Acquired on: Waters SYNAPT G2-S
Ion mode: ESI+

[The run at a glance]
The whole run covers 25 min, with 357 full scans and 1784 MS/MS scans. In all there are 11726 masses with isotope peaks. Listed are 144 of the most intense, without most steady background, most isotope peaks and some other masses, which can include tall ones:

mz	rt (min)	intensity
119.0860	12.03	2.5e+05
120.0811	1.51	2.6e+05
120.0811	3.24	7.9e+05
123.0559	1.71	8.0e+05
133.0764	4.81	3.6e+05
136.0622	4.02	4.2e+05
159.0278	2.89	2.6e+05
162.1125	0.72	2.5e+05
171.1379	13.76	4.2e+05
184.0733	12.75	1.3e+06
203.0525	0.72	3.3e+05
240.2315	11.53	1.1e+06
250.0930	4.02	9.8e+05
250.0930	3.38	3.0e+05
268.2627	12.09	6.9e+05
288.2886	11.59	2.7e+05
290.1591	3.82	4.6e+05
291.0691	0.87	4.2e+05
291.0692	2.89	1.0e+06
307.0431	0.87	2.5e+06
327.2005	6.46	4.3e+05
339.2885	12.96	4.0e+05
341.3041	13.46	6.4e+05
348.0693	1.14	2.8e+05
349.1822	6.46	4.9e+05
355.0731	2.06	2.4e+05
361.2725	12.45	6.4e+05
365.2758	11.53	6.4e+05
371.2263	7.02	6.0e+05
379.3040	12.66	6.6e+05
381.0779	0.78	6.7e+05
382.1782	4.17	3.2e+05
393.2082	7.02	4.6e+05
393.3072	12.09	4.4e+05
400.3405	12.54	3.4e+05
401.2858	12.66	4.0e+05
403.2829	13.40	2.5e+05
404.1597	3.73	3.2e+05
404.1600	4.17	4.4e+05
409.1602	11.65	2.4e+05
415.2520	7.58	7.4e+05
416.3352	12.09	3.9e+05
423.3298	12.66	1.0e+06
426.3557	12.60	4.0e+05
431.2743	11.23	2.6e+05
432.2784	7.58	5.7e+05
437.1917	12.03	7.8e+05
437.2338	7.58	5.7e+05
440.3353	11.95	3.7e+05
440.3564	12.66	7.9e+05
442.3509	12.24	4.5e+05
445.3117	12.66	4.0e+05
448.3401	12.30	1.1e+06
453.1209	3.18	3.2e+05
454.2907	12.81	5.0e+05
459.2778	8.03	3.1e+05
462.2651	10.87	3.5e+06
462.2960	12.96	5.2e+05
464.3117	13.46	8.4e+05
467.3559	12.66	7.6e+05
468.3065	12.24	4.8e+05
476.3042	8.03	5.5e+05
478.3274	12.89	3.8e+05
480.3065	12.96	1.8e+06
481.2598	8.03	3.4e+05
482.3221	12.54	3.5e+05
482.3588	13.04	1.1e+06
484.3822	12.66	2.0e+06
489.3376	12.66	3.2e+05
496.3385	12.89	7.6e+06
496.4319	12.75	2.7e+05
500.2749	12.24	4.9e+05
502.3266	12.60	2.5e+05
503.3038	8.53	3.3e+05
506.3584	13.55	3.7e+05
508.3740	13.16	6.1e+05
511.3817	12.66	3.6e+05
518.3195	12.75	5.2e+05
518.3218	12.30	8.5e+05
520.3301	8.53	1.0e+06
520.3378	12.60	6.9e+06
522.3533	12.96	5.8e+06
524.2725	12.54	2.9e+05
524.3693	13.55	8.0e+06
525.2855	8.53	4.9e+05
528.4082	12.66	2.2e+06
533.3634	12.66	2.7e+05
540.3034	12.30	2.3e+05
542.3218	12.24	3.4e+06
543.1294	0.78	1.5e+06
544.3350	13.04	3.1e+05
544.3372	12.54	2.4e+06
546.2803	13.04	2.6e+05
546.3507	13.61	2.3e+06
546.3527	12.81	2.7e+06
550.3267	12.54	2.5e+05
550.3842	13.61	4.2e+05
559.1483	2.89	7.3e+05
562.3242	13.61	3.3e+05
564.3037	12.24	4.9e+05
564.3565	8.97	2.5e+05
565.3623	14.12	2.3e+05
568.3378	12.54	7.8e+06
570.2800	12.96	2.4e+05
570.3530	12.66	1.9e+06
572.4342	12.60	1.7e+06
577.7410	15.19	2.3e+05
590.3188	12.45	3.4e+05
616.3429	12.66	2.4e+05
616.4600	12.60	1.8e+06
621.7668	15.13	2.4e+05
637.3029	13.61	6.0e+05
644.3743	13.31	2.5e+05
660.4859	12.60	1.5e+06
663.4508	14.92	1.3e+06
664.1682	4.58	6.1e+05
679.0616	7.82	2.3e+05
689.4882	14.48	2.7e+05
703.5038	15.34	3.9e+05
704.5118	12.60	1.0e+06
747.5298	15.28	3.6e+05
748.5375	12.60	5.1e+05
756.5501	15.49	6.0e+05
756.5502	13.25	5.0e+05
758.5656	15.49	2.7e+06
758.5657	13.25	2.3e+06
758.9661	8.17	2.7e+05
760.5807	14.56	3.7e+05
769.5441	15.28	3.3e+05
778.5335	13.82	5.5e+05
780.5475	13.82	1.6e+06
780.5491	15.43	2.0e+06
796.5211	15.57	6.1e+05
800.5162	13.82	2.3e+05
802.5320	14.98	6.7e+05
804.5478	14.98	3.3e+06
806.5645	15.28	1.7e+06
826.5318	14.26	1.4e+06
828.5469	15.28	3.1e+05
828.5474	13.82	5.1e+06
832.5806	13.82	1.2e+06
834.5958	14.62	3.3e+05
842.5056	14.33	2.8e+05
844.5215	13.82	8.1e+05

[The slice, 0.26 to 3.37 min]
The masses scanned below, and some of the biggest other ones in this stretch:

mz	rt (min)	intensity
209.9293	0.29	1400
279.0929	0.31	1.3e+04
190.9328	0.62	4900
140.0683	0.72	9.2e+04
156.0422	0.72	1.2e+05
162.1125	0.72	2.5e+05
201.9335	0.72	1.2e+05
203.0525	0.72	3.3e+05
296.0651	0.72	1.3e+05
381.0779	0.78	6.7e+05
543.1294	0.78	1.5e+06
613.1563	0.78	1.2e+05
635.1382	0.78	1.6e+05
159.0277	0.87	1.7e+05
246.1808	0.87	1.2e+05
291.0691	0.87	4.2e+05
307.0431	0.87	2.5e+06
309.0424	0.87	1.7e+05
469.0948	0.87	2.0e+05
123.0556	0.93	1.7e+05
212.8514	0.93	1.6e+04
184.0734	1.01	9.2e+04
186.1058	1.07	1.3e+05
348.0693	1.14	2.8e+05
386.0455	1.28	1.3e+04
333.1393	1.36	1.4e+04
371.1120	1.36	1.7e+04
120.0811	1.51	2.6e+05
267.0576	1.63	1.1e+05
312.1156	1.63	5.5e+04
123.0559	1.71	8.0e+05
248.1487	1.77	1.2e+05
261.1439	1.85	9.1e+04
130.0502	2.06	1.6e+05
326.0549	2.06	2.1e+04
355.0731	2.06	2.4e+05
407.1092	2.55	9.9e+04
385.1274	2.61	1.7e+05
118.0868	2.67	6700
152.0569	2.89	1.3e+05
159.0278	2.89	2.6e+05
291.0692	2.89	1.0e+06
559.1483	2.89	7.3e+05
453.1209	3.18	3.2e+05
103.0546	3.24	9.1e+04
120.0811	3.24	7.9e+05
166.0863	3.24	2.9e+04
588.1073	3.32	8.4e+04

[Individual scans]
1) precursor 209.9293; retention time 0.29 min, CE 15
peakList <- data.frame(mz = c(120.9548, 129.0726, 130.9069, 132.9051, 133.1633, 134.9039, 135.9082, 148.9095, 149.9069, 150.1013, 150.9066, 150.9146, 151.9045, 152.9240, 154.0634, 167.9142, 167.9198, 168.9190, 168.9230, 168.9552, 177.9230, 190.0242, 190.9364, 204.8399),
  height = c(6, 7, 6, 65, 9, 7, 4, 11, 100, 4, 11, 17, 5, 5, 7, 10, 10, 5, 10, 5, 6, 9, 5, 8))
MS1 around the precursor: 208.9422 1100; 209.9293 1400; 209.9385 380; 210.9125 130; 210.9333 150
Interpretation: Reads as inorganic or metal-containing ion. Confidence 0.80.

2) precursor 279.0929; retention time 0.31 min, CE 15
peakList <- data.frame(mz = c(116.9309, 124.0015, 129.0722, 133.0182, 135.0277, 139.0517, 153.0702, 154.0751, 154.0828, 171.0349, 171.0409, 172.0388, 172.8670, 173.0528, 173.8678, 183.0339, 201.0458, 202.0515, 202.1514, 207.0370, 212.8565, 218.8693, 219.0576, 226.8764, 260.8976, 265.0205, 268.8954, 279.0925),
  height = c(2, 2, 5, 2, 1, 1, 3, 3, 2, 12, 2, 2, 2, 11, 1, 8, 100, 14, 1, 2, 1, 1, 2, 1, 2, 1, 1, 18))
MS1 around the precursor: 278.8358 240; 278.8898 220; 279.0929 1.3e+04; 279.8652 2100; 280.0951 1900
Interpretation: [M+H]+ of C18H15OP; best candidate, uncertain: Triphenylphosphine oxide, O=P(c1ccccc1)(c1ccccc1)c1ccccc1. Confidence 0.52. Likely class: Benzene and substituted derivatives. This scan alone may not settle the call.
Assigned peaks:
201.0458 C12H10OP+ loss of C6H6
279.0925 precursor
Ranked candidates for C18H15OP [M+H]+:
Triphenylphosphine oxide, O=P(c1ccccc1)(c1ccccc1)c1ccccc1 52%
other 48%

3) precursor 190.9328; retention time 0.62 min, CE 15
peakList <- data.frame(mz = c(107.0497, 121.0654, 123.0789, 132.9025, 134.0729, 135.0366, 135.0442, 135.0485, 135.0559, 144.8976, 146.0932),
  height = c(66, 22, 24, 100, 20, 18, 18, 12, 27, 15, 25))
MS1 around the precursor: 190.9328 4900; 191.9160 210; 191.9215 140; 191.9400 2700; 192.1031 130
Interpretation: No formula scored well. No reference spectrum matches.

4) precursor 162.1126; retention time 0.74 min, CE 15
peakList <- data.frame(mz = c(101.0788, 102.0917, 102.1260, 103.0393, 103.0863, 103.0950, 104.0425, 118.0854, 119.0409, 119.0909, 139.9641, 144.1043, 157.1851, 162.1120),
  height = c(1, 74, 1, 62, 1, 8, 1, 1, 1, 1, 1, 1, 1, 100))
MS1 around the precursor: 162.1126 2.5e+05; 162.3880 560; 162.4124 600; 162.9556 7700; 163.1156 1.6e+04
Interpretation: Composition C7H16NO3+; not identified further. Confidence 1.00. Likely class: Organonitrogen compounds.
Assigned peaks:
102.0917 C5H12NO+ loss of C2H4O2
103.0393 C4H7O3+ loss of C3H9N
162.1120 precursor

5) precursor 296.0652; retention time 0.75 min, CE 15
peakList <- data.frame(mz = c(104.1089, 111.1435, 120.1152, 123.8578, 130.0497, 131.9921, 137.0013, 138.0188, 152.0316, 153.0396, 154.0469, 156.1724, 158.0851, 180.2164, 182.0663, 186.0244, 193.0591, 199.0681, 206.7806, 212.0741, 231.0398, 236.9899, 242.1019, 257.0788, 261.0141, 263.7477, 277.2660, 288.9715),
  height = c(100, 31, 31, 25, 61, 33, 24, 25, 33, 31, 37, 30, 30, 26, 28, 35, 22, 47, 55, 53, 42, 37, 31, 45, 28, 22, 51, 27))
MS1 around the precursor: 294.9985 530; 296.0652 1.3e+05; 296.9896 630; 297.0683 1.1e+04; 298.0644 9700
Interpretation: Tentative composition C8H20KNO6P+. This scan alone may not settle the call. Much of the strong signal is not assigned to this ion.

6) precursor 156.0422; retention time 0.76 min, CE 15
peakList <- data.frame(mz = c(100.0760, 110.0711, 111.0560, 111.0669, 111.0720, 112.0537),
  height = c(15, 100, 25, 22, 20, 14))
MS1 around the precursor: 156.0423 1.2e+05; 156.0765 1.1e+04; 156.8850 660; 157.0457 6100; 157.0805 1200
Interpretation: Precursor loses CO2 to 112.0537. No formula scored well. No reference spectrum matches.

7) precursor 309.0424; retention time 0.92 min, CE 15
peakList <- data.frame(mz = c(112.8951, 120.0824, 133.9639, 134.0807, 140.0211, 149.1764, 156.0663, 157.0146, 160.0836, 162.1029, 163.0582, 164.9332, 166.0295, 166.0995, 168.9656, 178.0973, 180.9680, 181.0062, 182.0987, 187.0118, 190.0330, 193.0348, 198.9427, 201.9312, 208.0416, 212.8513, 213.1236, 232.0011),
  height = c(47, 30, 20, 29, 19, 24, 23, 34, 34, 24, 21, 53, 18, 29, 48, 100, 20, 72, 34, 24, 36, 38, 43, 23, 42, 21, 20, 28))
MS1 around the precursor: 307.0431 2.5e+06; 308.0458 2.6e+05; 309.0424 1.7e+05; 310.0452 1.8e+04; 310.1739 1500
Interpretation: No formula scored well. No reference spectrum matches.

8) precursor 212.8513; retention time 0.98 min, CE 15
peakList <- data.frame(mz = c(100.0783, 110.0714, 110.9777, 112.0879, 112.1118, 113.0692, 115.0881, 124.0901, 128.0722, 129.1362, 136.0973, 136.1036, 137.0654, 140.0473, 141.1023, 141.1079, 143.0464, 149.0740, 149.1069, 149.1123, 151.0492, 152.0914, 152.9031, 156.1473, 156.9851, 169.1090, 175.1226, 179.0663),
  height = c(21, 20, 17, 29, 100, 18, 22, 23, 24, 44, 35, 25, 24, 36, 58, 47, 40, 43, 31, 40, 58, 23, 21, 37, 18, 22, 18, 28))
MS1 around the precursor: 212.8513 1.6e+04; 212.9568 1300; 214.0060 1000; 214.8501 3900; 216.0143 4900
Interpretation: No formula scored well. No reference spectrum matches.

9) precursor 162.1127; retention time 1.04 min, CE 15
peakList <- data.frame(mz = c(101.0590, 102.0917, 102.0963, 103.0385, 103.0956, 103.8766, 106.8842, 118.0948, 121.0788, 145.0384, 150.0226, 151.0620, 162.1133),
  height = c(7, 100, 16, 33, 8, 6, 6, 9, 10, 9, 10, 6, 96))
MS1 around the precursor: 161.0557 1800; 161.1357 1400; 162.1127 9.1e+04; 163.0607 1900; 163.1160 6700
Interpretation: C7H16NO3+; most likely C7H16NO3 as [M]+. No structure assigned. This scan alone may not settle the call. Confidence 0.74.
Assigned peaks:
101.0590 C5H9O2+ loss of C2H7NO
102.0917 C5H12NO+ loss of C2H4O2
103.0385 C4H7O3+ loss of C3H9N
162.1133 precursor
Ranked candidates for C7H16NO3 [M]+:
CC(=O)OC(O)C[N+](C)(C)C (in silico) 12%
Carnitine, C[N+](C)(C)CC(O)CC(=O)O 10%
(2-hydroxy-3-methoxy-3-oxopropyl)-trimethylazanium, COC(=O)C(O)C[N+](C)(C)C 6%
other 72%

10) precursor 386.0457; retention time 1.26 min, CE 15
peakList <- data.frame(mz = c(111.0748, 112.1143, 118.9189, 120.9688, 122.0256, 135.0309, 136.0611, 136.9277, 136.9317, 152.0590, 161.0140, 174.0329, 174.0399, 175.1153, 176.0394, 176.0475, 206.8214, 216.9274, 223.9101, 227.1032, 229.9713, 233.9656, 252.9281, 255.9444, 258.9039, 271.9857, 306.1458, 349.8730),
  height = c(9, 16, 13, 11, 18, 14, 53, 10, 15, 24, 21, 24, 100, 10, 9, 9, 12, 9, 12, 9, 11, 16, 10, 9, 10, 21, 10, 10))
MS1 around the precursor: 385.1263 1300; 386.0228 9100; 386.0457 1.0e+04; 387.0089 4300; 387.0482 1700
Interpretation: Tentative composition C10H14N5NaO8P+. Confidence 0.84. The spectrum may be mixed.
Assigned peaks:
120.9688 C2H2O4P+
176.0475 C6H11NO3P+

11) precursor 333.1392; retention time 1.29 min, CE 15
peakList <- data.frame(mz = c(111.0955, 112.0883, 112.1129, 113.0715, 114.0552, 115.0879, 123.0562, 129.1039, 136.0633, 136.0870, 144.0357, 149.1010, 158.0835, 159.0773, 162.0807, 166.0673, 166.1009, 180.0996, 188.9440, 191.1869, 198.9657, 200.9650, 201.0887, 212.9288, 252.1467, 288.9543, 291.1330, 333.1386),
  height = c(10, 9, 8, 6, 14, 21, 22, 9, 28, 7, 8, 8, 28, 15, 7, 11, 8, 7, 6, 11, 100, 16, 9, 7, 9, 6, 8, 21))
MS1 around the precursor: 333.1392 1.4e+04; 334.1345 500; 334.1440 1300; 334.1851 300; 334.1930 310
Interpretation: Fragments with one fitting formula: 136.0870 C7H10N3+, 114.0552 C5H8NO2+, 113.0715 C5H9N2O+, 112.1129 C7H14N+. No formula scored well. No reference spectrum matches.

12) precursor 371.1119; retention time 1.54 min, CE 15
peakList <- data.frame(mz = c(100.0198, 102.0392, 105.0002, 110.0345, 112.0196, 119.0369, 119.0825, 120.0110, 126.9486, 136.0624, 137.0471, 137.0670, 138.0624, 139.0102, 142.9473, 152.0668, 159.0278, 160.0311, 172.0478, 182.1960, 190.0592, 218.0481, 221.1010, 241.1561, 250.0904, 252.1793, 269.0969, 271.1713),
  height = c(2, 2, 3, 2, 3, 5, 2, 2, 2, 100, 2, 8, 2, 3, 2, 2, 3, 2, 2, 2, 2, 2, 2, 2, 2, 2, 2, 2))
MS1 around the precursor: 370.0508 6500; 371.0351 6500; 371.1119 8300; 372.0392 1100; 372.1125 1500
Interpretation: [M+H]+ of C13H18N6O5S; a weak lead is s-adenosyl-l-cysteine, Nc1ncnc2c1ncn2C1OC(CSCC(N)C(=O)O)C(O)C1O or something close to it. Confidence 0.52. Likely class: 5'-deoxyribonucleosides. The spectrum may be mixed.
Assigned peaks:
136.0624 C5H6N5+
Ranked candidates for C13H18N6O5S [M+H]+:
s-adenosyl-l-cysteine, Nc1ncnc2c1ncn2C1OC(CSCC(N)C(=O)O)C(O)C1O 32%
other 68%

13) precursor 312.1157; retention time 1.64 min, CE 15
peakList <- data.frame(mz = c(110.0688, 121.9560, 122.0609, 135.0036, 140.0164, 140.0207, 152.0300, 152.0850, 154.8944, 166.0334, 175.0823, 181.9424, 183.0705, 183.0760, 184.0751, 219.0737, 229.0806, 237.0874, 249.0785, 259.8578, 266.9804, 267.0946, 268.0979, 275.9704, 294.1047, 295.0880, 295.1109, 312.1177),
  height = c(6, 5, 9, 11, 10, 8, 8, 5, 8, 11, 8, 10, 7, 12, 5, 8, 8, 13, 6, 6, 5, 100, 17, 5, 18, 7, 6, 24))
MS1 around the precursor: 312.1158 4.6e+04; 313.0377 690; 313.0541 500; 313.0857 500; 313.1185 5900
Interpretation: Tentative composition C11H19N3NaO6+. Confidence 0.66.
Assigned peaks:
110.0688 C3H9N3Na+
122.0609 C7H8NO+ loss of C4H11N2NaO5
135.0036 C2H3N2O5+ loss of C9H16NNaO
183.0760 C8H11N2O3+ loss of C3H8NNaO3
219.0737 C9H12N2NaO3+ loss of C2H7NO3
229.0806 C7H14N2NaO5+ loss of C4H5NO
237.0874 C11H13N2O4+
267.0946 C10H16N2NaO5+ loss of CH3NO
312.1177 precursor

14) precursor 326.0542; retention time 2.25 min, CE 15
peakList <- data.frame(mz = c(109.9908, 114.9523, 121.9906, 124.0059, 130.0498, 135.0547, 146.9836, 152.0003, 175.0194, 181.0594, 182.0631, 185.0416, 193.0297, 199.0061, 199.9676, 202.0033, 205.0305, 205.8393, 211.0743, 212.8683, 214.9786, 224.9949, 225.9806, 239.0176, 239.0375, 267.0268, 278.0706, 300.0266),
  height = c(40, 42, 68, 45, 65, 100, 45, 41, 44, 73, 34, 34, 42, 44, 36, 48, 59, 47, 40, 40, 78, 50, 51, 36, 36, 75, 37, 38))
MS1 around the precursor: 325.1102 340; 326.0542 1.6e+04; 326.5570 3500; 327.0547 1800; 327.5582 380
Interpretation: Reads as multiply charged ion. Another ion of the same compound would help confirm this. Confidence 0.90.

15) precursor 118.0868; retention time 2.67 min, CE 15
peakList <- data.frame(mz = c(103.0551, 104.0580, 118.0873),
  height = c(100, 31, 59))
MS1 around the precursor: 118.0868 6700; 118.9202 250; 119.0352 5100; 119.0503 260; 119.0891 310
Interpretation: Tentative composition C5H12NO2+. Much of the strong signal is not assigned to this ion.

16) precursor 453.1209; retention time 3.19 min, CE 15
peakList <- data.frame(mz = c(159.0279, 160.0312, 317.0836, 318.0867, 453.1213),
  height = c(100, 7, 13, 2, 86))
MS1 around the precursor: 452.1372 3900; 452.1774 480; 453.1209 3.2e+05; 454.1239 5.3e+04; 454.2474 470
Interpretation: C16H22N4NaO10+; most likely C16H22N4O10 as [M+Na]+. No structure assigned. Confidence 0.97.
Assigned peaks:
159.0279 C5H4N4NaO+
317.0836 C11H18NaO9+ loss of C5H4N4O
453.1213 precursor

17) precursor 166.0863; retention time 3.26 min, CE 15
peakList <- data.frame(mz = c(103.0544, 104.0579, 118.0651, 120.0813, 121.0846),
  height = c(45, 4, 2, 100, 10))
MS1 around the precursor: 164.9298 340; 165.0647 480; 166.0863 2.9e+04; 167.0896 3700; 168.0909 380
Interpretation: Likely Phenylalanine, NC(Cc1ccccc1)C(=O)O or a close isomer (C9H11NO2, [M+H]+). Confidence 0.73. Likely class: Carboxylic acids and derivatives.
Assigned peaks:
103.0544 C8H7+ loss of CH5NO2
120.0813 C8H10N+ loss of CH2O2
Ranked candidates for C9H11NO2 [M+H]+:
Phenylalanine, NC(Cc1ccccc1)C(=O)O 47%
other 53%

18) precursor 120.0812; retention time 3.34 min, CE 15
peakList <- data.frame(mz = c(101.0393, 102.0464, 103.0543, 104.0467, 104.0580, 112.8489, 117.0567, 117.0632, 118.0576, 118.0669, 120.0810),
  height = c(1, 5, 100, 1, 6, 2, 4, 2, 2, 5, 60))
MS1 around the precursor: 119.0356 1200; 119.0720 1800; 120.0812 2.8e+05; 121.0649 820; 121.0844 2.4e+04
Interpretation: Precursor loses NH3 to 103.0543. Fragments with one fitting formula: 103.0543 C8H7+. No formula scored well. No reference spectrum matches.

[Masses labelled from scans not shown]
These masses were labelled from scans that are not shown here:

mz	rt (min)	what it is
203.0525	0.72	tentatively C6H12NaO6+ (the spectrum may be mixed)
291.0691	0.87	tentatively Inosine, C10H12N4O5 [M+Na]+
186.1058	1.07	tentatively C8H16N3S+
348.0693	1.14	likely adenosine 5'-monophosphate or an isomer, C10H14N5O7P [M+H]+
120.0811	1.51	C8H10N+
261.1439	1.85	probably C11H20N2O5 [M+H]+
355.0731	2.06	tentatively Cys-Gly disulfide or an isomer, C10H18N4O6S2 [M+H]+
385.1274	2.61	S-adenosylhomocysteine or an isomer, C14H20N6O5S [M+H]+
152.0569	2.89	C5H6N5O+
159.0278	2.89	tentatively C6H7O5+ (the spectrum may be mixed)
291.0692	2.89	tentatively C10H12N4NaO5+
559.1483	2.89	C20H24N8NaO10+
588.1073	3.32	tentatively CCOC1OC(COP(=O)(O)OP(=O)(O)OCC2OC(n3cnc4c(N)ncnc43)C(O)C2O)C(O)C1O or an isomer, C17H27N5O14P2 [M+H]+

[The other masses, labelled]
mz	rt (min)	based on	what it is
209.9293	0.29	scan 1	probably an inorganic or metal-containing ion
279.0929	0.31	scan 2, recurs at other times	tentatively Triphenylphosphine oxide, C18H15OP [M+H]+, usually a lab contaminant (perhaps background, or a peak's tail)
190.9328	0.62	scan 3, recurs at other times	not assigned (perhaps background, or a peak's tail)
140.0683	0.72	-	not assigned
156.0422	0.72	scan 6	not assigned
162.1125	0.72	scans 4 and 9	probably C7H16NO3 [M]+
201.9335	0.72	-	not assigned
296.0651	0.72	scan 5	tentatively C8H20KNO6P+ (the spectrum may be mixed)
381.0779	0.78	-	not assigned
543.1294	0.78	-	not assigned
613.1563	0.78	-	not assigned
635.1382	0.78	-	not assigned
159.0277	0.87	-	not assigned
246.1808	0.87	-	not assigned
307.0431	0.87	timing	probably [M+K]+ of the molecule that gives 291.0691 (tentatively Inosine)
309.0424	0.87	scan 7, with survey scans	probably an isotope peak of 307.0431
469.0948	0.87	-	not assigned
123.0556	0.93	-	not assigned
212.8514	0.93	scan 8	not assigned
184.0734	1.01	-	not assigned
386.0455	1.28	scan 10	tentatively C10H14N5NaO8P+ (the spectrum may be mixed)
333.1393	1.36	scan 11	not assigned
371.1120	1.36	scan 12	tentatively s-adenosyl-l-cysteine or an isomer, C13H18N6O5S [M+H]+ (the spectrum may be mixed)
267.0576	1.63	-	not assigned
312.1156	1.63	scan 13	tentatively C11H19N3NaO6+
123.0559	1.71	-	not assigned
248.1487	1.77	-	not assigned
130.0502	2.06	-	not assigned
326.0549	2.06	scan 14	probably a multiply charged ion
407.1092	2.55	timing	probably [M+Na]+ of the molecule that gives 385.1274 (S-adenosylhomocysteine or an isomer)
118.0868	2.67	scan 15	tentatively C5H12NO2+ (the spectrum may be mixed)
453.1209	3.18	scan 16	probably C16H22N4O10 [M+Na]+
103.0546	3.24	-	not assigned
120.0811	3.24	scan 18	not assigned
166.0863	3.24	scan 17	likely Phenylalanine or an isomer, C9H11NO2 [M+H]+

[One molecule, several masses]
- At 0.87 min, 2 masses probably come from one molecule, tentatively Inosine (C10H12N4O5): 291.0691 [M+Na]+ and 307.0431 [M+K]+.
- At 2.61 min, 2 masses probably come from one molecule, S-adenosylhomocysteine or an isomer (C14H20N6O5S): 385.1274 [M+H]+ and 407.1092 [M+Na]+.